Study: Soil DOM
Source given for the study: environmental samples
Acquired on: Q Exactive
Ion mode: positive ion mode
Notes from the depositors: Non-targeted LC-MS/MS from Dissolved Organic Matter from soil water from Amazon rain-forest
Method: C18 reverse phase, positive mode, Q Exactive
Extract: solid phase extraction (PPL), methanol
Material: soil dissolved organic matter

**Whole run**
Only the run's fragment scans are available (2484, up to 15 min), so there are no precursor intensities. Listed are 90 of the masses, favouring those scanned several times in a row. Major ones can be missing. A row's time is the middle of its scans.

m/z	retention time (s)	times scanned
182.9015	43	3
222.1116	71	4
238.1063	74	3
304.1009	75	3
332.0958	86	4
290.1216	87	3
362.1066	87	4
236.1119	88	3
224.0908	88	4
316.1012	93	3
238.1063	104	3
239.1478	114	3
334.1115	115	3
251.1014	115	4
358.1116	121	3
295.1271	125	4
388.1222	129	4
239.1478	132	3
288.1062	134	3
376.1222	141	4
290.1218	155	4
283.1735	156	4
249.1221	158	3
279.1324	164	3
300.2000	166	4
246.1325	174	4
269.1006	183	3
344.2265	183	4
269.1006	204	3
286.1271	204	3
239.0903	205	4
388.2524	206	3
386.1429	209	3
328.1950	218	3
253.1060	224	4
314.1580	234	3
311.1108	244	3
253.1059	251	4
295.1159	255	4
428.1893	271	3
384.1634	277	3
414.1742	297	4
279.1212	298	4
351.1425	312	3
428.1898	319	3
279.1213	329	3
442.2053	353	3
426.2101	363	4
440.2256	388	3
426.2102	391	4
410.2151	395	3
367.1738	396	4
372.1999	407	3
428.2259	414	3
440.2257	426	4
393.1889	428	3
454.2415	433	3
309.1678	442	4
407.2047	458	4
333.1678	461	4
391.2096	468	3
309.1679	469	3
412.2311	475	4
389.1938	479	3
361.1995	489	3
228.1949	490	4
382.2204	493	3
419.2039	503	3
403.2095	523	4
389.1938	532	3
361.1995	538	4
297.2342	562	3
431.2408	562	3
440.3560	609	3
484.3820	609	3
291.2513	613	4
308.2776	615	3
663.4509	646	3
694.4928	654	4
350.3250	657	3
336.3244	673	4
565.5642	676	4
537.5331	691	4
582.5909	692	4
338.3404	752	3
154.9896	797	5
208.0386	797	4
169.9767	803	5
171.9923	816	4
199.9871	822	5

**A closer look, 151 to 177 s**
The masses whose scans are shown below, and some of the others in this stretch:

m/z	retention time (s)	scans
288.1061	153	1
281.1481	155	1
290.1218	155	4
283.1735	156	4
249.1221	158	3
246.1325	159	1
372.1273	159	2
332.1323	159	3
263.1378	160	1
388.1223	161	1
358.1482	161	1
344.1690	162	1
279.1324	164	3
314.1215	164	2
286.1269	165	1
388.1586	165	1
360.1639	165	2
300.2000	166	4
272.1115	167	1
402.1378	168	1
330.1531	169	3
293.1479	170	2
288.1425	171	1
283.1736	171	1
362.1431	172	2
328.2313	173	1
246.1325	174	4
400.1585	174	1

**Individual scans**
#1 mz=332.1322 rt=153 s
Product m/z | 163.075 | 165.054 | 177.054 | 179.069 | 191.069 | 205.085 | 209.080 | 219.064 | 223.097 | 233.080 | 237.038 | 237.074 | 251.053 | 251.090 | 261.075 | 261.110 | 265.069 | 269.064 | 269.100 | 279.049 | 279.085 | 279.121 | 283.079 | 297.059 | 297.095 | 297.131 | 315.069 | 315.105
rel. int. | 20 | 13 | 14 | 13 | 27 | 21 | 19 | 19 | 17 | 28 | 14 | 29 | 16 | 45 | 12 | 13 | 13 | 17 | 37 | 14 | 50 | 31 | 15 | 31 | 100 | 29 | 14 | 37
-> Ion formula probably C14H22NO8+.
Peak formulas, by exact mass:
- m/z 163.075 C10H11O2+
- m/z 165.054 C9H9O3+
- m/z 177.054 C10H9O3+
- m/z 179.069 C10H11O3+
- m/z 191.069 C11H11O3+
- m/z 205.085 C12H13O3+
- m/z 209.080 C11H13O4+
- m/z 219.064 C12H11O4+
- m/z 233.080 C13H13O4+
- m/z 237.038 C11H9O6+
- m/z 237.074 C12H13O5+
- m/z 251.090 C13H15O5+
- m/z 261.075 C14H13O5+
- m/z 265.069 C13H13O6+
- m/z 269.064 C12H13O7+
- m/z 269.100 C13H17O6+
- m/z 279.085 C14H15O6+
- m/z 283.079 C13H15O7+
- m/z 297.095 C14H17O7+
- m/z 315.105 C14H19O8+

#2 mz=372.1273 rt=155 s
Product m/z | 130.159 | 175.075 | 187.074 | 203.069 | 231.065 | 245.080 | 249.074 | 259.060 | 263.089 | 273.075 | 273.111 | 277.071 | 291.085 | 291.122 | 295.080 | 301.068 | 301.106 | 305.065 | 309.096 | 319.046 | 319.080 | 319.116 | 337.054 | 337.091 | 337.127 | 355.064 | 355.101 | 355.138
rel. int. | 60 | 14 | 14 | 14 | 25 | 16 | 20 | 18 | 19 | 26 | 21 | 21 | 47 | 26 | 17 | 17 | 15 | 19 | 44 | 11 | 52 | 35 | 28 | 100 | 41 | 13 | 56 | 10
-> C16H22NO9+; most likely C16H18O9 as [M+NH4]+. No structure assigned.
Peak formulas, by exact mass:
- m/z 175.075 C11H11O2+
- m/z 187.074 C12H11O2+
- m/z 203.069 C12H11O3+
- m/z 231.065 C13H11O4+
- m/z 245.080 C14H13O4+
- m/z 249.074 C13H13O5+
- m/z 259.060 C14H11O5+
- m/z 273.075 C15H13O5+
- m/z 291.085 C15H15O6+
- m/z 295.080 C14H15O7+
- m/z 301.068 C16H13O6+
- m/z 305.065 C15H13O7+
- m/z 309.096 C15H17O7+
- m/z 319.080 C16H15O7+
- m/z 337.091 C16H17O8+
- m/z 355.101 C16H19O9+

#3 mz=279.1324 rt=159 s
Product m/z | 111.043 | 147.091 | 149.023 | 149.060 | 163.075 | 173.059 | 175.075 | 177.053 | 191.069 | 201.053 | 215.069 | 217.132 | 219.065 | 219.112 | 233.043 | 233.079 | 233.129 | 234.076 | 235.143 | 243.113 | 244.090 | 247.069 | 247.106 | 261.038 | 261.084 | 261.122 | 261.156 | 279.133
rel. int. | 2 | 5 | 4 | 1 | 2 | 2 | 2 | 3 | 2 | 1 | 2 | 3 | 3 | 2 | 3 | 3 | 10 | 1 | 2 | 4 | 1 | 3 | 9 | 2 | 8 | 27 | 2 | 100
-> C14H19N2O4+; most likely C14H18N2O4 as [M+H]+. No structure assigned.
Peak formulas, by exact mass:
- m/z 111.043 C6H7O2+
- m/z 147.091 C9H11N2+
- m/z 149.023 C8H5O3+
- m/z 149.060 C9H9O2+
- m/z 163.075 C10H11O2+
- m/z 173.059 C11H9O2+
- m/z 175.075 C11H11O2+
- m/z 177.053 C10H9O3+
- m/z 191.069 C11H11O3+
- m/z 201.053 C12H9O3+
- m/z 215.069 C13H11O3+
- m/z 217.132 C13H17N2O+
- m/z 219.065 C12H11O4+
- m/z 219.112 C12H15N2O2+
- m/z 233.079 C13H13O4+
- m/z 234.076 C12H12NO4+
- m/z 235.143 C13H19N2O2+
- m/z 243.113 C14H15N2O2+
- m/z 247.106 C13H15N2O3+
- m/z 261.122 C14H17N2O3+
- m/z 279.133 C14H19N2O4+ (precursor)

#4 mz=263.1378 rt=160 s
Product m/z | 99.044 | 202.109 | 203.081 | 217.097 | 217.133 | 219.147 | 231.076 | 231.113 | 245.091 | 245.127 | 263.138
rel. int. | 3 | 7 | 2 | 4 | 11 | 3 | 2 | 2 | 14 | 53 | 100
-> Composition C14H19N2O3+; not identified further.
Peak formulas, by exact mass:
- m/z 99.044 C5H7O2+
- m/z 202.109 C12H14N2O+•
- m/z 203.081 C11H11N2O2+
- m/z 217.097 C12H13N2O2+
- m/z 217.133 C13H17N2O+
- m/z 245.127 C14H17N2O2+
- m/z 263.138 C14H19N2O3+ (precursor)

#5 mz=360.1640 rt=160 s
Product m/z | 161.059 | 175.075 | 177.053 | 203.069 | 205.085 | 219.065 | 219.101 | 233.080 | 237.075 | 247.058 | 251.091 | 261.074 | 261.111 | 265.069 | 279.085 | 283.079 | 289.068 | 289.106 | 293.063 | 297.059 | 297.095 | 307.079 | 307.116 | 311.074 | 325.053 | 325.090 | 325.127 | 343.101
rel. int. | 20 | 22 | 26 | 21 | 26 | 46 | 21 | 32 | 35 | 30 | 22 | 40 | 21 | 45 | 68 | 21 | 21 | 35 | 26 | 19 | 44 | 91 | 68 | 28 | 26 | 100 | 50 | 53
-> C16H26NO8+; most likely C16H22O8 as [M+NH4]+. No structure assigned.
Peak formulas, by exact mass:
- m/z 161.059 C10H9O2+
- m/z 175.075 C11H11O2+
- m/z 177.053 C10H9O3+
- m/z 219.101 C13H15O3+
- m/z 233.080 C13H13O4+
- m/z 247.058 C13H11O5+
- m/z 251.091 C13H15O5+
- m/z 261.074 C14H13O5+
- m/z 261.111 C15H17O4+
- m/z 265.069 C13H13O6+
- m/z 279.085 C14H15O6+
- m/z 283.079 C13H15O7+
- m/z 289.106 C16H17O5+
- m/z 297.095 C14H17O7+
- m/z 307.116 C16H19O6+
- m/z 325.127 C16H21O7+

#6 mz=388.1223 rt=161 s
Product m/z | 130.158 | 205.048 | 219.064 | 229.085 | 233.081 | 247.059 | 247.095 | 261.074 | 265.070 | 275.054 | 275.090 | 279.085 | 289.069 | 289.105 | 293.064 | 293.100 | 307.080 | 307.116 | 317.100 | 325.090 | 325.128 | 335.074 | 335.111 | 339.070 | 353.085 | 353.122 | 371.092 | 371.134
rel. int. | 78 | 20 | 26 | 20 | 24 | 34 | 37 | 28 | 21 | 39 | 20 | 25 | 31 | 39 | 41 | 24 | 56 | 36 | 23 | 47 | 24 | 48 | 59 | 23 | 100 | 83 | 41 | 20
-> C16H22NO10+; most likely C16H18O10 as [M+NH4]+. No structure assigned. A better scan would help confirm this.
Peak formulas, by exact mass:
- m/z 205.048 C11H9O4+
- m/z 219.064 C12H11O4+
- m/z 229.085 C14H13O3+
- m/z 233.081 C13H13O4+
- m/z 247.059 C13H11O5+
- m/z 247.095 C14H15O4+
- m/z 261.074 C14H13O5+
- m/z 265.070 C13H13O6+
- m/z 275.054 C14H11O6+
- m/z 275.090 C15H15O5+
- m/z 279.085 C14H15O6+
- m/z 289.069 C15H13O6+
- m/z 293.064 C14H13O7+
- m/z 293.100 C15H17O6+
- m/z 307.080 C15H15O7+
- m/z 325.090 C15H17O8+
- m/z 335.074 C16H15O8+
- m/z 339.070 C15H15O9+
- m/z 353.085 C16H17O9+

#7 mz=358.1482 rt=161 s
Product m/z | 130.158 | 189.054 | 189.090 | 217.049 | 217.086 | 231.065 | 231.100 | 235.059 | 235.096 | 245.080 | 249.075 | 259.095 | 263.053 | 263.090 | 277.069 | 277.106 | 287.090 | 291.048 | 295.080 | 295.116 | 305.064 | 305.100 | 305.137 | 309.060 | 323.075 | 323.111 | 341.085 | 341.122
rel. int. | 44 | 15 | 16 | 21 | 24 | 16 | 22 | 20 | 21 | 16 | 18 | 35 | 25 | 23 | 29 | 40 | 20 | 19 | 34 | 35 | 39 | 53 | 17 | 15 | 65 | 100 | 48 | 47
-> Reads as metal adduct ion.

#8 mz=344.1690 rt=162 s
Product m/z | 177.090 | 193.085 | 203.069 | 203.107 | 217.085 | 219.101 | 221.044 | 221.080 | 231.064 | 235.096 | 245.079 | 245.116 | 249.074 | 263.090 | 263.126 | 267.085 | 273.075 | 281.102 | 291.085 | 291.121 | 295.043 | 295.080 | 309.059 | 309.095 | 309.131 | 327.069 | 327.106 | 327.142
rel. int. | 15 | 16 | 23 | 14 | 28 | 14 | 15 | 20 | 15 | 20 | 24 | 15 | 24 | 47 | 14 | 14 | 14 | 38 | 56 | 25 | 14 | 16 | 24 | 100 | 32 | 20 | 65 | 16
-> C16H26NO7+; most likely C16H22O7 as [M+NH4]+. No structure assigned.
Peak formulas, by exact mass:
- m/z 177.090 C11H13O2+
- m/z 193.085 C11H13O3+
- m/z 203.107 C13H15O2+
- m/z 217.085 C13H13O3+
- m/z 219.101 C13H15O3+
- m/z 231.064 C13H11O4+
- m/z 235.096 C13H15O4+
- m/z 245.079 C14H13O4+
- m/z 245.116 C15H17O3+
- m/z 249.074 C13H13O5+
- m/z 263.090 C14H15O5+
- m/z 263.126 C15H19O4+
- m/z 267.085 C13H15O6+
- m/z 281.102 C14H17O6+
- m/z 291.121 C16H19O5+
- m/z 309.131 C16H21O6+
- m/z 327.142 C16H23O7+

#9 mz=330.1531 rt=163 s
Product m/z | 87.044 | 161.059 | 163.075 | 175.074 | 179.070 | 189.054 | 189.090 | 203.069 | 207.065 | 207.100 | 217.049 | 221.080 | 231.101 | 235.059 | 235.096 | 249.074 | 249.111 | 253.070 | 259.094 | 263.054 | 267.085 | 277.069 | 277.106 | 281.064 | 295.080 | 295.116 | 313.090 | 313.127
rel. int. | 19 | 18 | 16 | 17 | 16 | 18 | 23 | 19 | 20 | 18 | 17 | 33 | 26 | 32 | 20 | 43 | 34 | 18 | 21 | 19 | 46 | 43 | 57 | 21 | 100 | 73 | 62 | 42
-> C15H24NO7+; most likely C15H20O7 as [M+NH4]+. No structure assigned.
Peak formulas, by exact mass:
- m/z 87.044 C4H7O2+
- m/z 161.059 C10H9O2+
- m/z 163.075 C10H11O2+
- m/z 175.074 C11H11O2+
- m/z 179.070 C10H11O3+
- m/z 189.090 C12H13O2+
- m/z 203.069 C12H11O3+
- m/z 207.100 C12H15O3+
- m/z 217.049 C12H9O4+
- m/z 221.080 C12H13O4+
- m/z 231.101 C14H15O3+
- m/z 235.059 C12H11O5+
- m/z 235.096 C13H15O4+
- m/z 249.074 C13H13O5+
- m/z 249.111 C14H17O4+
- m/z 253.070 C12H13O6+
- m/z 267.085 C13H15O6+
- m/z 277.106 C15H17O5+
- m/z 295.116 C15H19O6+
- m/z 313.127 C15H21O7+

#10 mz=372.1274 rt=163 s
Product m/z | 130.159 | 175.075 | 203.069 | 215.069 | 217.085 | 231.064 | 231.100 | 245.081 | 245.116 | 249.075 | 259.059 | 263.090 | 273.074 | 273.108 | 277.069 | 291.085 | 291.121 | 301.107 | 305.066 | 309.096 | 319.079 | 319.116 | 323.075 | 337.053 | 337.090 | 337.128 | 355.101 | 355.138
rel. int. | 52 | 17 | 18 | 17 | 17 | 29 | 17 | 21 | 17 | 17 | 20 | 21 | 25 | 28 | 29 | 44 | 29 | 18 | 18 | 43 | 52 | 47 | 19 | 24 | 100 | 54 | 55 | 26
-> Composition C16H22NO9+; not identified further. A better scan would help confirm this.
Peak formulas, by exact mass:
- m/z 175.075 C11H11O2+
- m/z 203.069 C12H11O3+
- m/z 215.069 C13H11O3+
- m/z 217.085 C13H13O3+
- m/z 231.064 C13H11O4+
- m/z 231.100 C14H15O3+
- m/z 245.116 C15H17O3+
- m/z 249.075 C13H13O5+
- m/z 259.059 C14H11O5+
- m/z 263.090 C14H15O5+
- m/z 273.074 C15H13O5+
- m/z 277.069 C14H13O6+
- m/z 291.085 C15H15O6+
- m/z 309.096 C15H17O7+
- m/z 319.079 C16H15O7+
- m/z 323.075 C15H15O8+
- m/z 337.090 C16H17O8+
- m/z 355.101 C16H19O9+

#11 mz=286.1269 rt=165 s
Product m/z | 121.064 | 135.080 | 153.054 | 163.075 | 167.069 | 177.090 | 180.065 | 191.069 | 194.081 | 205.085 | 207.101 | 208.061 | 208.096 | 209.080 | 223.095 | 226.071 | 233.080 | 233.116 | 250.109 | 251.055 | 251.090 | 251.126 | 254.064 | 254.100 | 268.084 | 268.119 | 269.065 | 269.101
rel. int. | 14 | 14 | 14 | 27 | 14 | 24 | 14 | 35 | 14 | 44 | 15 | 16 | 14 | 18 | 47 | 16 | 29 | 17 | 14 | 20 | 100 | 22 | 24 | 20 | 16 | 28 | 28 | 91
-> Composition C13H20NO6+; not identified further.
Peak formulas, by exact mass:
- m/z 121.064 C8H9O+
- m/z 135.080 C9H11O+
- m/z 153.054 C8H9O3+
- m/z 163.075 C10H11O2+
- m/z 167.069 C9H11O3+
- m/z 177.090 C11H13O2+
- m/z 180.065 C9H10NO3+
- m/z 191.069 C11H11O3+
- m/z 194.081 C10H12NO3+
- m/z 205.085 C12H13O3+
- m/z 207.101 C12H15O3+
- m/z 208.096 C11H14NO3+
- m/z 209.080 C11H13O4+
- m/z 223.095 C12H15O4+
- m/z 226.071 C10H12NO5+
- m/z 233.080 C13H13O4+
- m/z 251.090 C13H15O5+
- m/z 269.101 C13H17O6+

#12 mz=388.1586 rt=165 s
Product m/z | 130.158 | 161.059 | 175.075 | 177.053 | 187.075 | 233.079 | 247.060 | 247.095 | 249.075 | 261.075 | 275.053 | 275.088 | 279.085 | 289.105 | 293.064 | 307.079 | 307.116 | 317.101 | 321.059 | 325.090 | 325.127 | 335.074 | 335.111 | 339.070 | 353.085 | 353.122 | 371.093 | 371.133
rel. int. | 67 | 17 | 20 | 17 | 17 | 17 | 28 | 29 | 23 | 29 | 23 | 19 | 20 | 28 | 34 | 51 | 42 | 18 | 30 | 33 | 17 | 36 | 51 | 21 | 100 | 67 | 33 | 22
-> Ion formula probably C17H26NO9+.
Peak formulas, by exact mass:
- m/z 161.059 C10H9O2+
- m/z 175.075 C11H11O2+
- m/z 177.053 C10H9O3+
- m/z 187.075 C12H11O2+
- m/z 247.095 C14H15O4+
- m/z 261.075 C14H13O5+
- m/z 279.085 C14H15O6+
- m/z 289.105 C16H17O5+
- m/z 293.064 C14H13O7+
- m/z 307.079 C15H15O7+
- m/z 307.116 C16H19O6+
- m/z 317.101 C17H17O6+
- m/z 325.090 C15H17O8+
- m/z 325.127 C16H21O7+
- m/z 335.111 C17H19O7+
- m/z 353.122 C17H21O8+
- m/z 371.133 C17H23O9+

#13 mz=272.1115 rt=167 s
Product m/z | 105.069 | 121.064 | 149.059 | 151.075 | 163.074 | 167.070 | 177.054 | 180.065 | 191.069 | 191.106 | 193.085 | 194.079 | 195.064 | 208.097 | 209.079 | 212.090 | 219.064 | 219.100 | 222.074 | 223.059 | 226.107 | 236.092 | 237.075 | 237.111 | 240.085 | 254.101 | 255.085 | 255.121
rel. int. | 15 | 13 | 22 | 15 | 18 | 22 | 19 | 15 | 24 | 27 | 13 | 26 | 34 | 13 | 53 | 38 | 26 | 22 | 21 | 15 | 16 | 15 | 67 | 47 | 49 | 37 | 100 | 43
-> Composition C12H18NO6+; not identified further.
Peak formulas, by exact mass:
- m/z 105.069 C8H9+
- m/z 121.064 C8H9O+
- m/z 149.059 C9H9O2+
- m/z 151.075 C9H11O2+
- m/z 163.074 C10H11O2+
- m/z 167.070 C9H11O3+
- m/z 177.054 C10H9O3+
- m/z 180.065 C9H10NO3+
- m/z 191.069 C11H11O3+
- m/z 193.085 C11H13O3+
- m/z 195.064 C10H11O4+
- m/z 208.097 C11H14NO3+
- m/z 209.079 C11H13O4+
- m/z 219.064 C12H11O4+
- m/z 222.074 C11H12NO4+
- m/z 223.059 C11H11O5+
- m/z 226.107 C11H16NO4+
- m/z 236.092 C12H14NO4+
- m/z 237.075 C12H13O5+
- m/z 240.085 C11H14NO5+
- m/z 254.101 C12H16NO5+
- m/z 255.085 C12H15O6+

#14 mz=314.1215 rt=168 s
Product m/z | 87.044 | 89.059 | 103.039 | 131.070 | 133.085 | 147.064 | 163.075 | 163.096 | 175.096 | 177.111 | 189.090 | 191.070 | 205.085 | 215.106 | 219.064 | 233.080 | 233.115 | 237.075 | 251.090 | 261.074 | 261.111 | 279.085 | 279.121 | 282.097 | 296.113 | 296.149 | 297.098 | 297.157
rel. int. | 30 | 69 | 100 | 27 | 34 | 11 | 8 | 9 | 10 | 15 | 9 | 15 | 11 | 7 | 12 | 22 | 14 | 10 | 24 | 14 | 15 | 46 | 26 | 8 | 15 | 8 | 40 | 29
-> Composition C14H20NO7+; not identified further.
Peak formulas, by exact mass:
- m/z 87.044 C4H7O2+
- m/z 89.059 C4H9O2+
- m/z 103.039 C4H7O3+
- m/z 131.070 C6H11O3+
- m/z 133.085 C6H13O3+
- m/z 147.064 C6H11O4+
- m/z 163.075 C10H11O2+
- m/z 163.096 C7H15O4+
- m/z 175.096 C8H15O4+
- m/z 177.111 C8H17O4+
- m/z 189.090 C12H13O2+
- m/z 191.070 C11H11O3+
- m/z 205.085 C12H13O3+
- m/z 219.064 C12H11O4+
- m/z 233.080 C13H13O4+
- m/z 237.075 C12H13O5+
- m/z 251.090 C13H15O5+
- m/z 261.074 C14H13O5+
- m/z 279.085 C14H15O6+

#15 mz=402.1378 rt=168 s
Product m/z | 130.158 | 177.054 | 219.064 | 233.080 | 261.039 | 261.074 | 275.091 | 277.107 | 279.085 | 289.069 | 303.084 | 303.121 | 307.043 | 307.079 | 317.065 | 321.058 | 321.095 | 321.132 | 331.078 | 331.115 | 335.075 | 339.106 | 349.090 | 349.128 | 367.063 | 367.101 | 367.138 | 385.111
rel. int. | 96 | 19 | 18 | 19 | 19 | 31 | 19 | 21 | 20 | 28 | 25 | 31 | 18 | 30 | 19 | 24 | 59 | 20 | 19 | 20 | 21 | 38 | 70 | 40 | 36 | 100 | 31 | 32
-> Reads as metal adduct ion.

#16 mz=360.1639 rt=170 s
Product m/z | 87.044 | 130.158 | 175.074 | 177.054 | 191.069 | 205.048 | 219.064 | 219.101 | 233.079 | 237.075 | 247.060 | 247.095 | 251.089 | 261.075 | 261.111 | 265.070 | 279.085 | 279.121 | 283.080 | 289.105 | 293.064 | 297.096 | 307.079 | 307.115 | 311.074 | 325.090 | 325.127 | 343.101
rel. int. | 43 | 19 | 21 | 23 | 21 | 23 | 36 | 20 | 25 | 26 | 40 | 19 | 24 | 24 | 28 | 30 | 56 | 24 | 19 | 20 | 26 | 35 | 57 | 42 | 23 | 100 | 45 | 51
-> C16H26NO8+; most likely C16H22O8 as [M+NH4]+. No structure assigned.
Peak formulas, by exact mass:
- m/z 87.044 C4H7O2+
- m/z 175.074 C11H11O2+
- m/z 177.054 C10H9O3+
- m/z 191.069 C11H11O3+
- m/z 219.101 C13H15O3+
- m/z 233.079 C13H13O4+
- m/z 247.060 C13H11O5+
- m/z 247.095 C14H15O4+
- m/z 261.075 C14H13O5+
- m/z 261.111 C15H17O4+
- m/z 265.070 C13H13O6+
- m/z 279.085 C14H15O6+
- m/z 279.121 C15H19O5+
- m/z 283.080 C13H15O7+
- m/z 289.105 C16H17O5+
- m/z 297.096 C14H17O7+
- m/z 307.115 C16H19O6+
- m/z 325.127 C16H21O7+

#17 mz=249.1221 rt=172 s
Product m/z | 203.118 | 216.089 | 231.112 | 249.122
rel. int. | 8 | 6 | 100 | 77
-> C13H17N2O3+; most likely C13H16N2O3 as [M+H]+. No structure assigned.
Peak formulas, by exact mass:
- m/z 231.112 C13H15N2O2+
- m/z 249.122 C13H17N2O3+ (precursor)
Candidates for C13H16N2O3 [M+H]+, with the chance of each:
- CC1=C(N2CC2)C(=O)C(CCO)=C(N2CC2)C1=O (0.07)
- Cc1c(CO)c2c(n1C)C(=O)C=C(N(C)C)C2=O (0.07)
- not listed (0.86)

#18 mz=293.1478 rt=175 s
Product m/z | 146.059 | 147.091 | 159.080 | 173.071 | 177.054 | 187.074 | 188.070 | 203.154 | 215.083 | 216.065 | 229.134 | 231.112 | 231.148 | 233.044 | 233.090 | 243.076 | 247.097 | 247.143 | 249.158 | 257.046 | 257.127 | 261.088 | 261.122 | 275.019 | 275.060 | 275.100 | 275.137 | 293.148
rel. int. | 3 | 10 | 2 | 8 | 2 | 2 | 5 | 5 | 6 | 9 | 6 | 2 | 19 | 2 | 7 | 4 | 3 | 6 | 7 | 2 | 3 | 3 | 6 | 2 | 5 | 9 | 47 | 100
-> C15H21N2O4+; most likely C15H20N2O4 as [M+H]+. No structure assigned.
Peak formulas, by exact mass:
- m/z 146.059 C9H8NO+
- m/z 147.091 C9H11N2+
- m/z 159.080 C11H11O+
- m/z 173.071 C10H9N2O+
- m/z 177.054 C10H9O3+
- m/z 187.074 C12H11O2+
- m/z 188.070 C11H10NO2+
- m/z 203.154 C13H19N2+
- m/z 216.065 C12H10NO3+
- m/z 229.134 C14H17N2O+
- m/z 231.112 C13H15N2O2+
- m/z 231.148 C14H19N2O+
- m/z 233.090 C12H13N2O3+
- m/z 247.143 C14H19N2O2+
- m/z 249.158 C14H21N2O2+
- m/z 257.127 C15H17N2O2+
- m/z 261.122 C14H17N2O3+
- m/z 275.137 C15H19N2O3+
- m/z 293.148 C15H21N2O4+ (precursor)

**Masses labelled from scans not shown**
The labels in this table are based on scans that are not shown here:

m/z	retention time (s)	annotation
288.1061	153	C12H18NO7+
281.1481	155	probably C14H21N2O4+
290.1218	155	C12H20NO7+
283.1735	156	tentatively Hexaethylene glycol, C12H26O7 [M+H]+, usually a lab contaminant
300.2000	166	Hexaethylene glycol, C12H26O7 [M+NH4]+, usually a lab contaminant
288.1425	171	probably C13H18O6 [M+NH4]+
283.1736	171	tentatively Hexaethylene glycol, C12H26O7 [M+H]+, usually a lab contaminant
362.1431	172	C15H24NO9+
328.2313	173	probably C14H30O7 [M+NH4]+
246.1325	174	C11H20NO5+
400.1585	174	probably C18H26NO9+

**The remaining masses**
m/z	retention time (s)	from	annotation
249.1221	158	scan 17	probably C13H16N2O3 [M+H]+
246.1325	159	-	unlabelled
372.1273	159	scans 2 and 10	probably C16H18O9 [M+NH4]+
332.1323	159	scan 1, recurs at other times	tentatively C14H22NO8+ (perhaps background, or a peak's tail)
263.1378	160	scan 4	C14H19N2O3+
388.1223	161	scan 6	probably C16H18O10 [M+NH4]+
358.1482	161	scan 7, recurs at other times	probably a metal adduct ion (perhaps background, or a peak's tail)
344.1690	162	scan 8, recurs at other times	probably C16H22O7 [M+NH4]+ (perhaps background, or a peak's tail)
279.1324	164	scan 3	probably C14H18N2O4 [M+H]+
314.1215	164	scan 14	C14H20NO7+
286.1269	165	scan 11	C13H20NO6+
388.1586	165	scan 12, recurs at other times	tentatively C17H26NO9+ (perhaps background, or a peak's tail)
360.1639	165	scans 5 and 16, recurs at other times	probably C16H22O8 [M+NH4]+ (perhaps background, or a peak's tail)
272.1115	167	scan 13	C12H18NO6+
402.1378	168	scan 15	probably a metal adduct ion
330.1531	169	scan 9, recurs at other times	probably C15H20O7 [M+NH4]+ (perhaps background, or a peak's tail)
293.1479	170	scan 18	probably C15H20N2O4 [M+H]+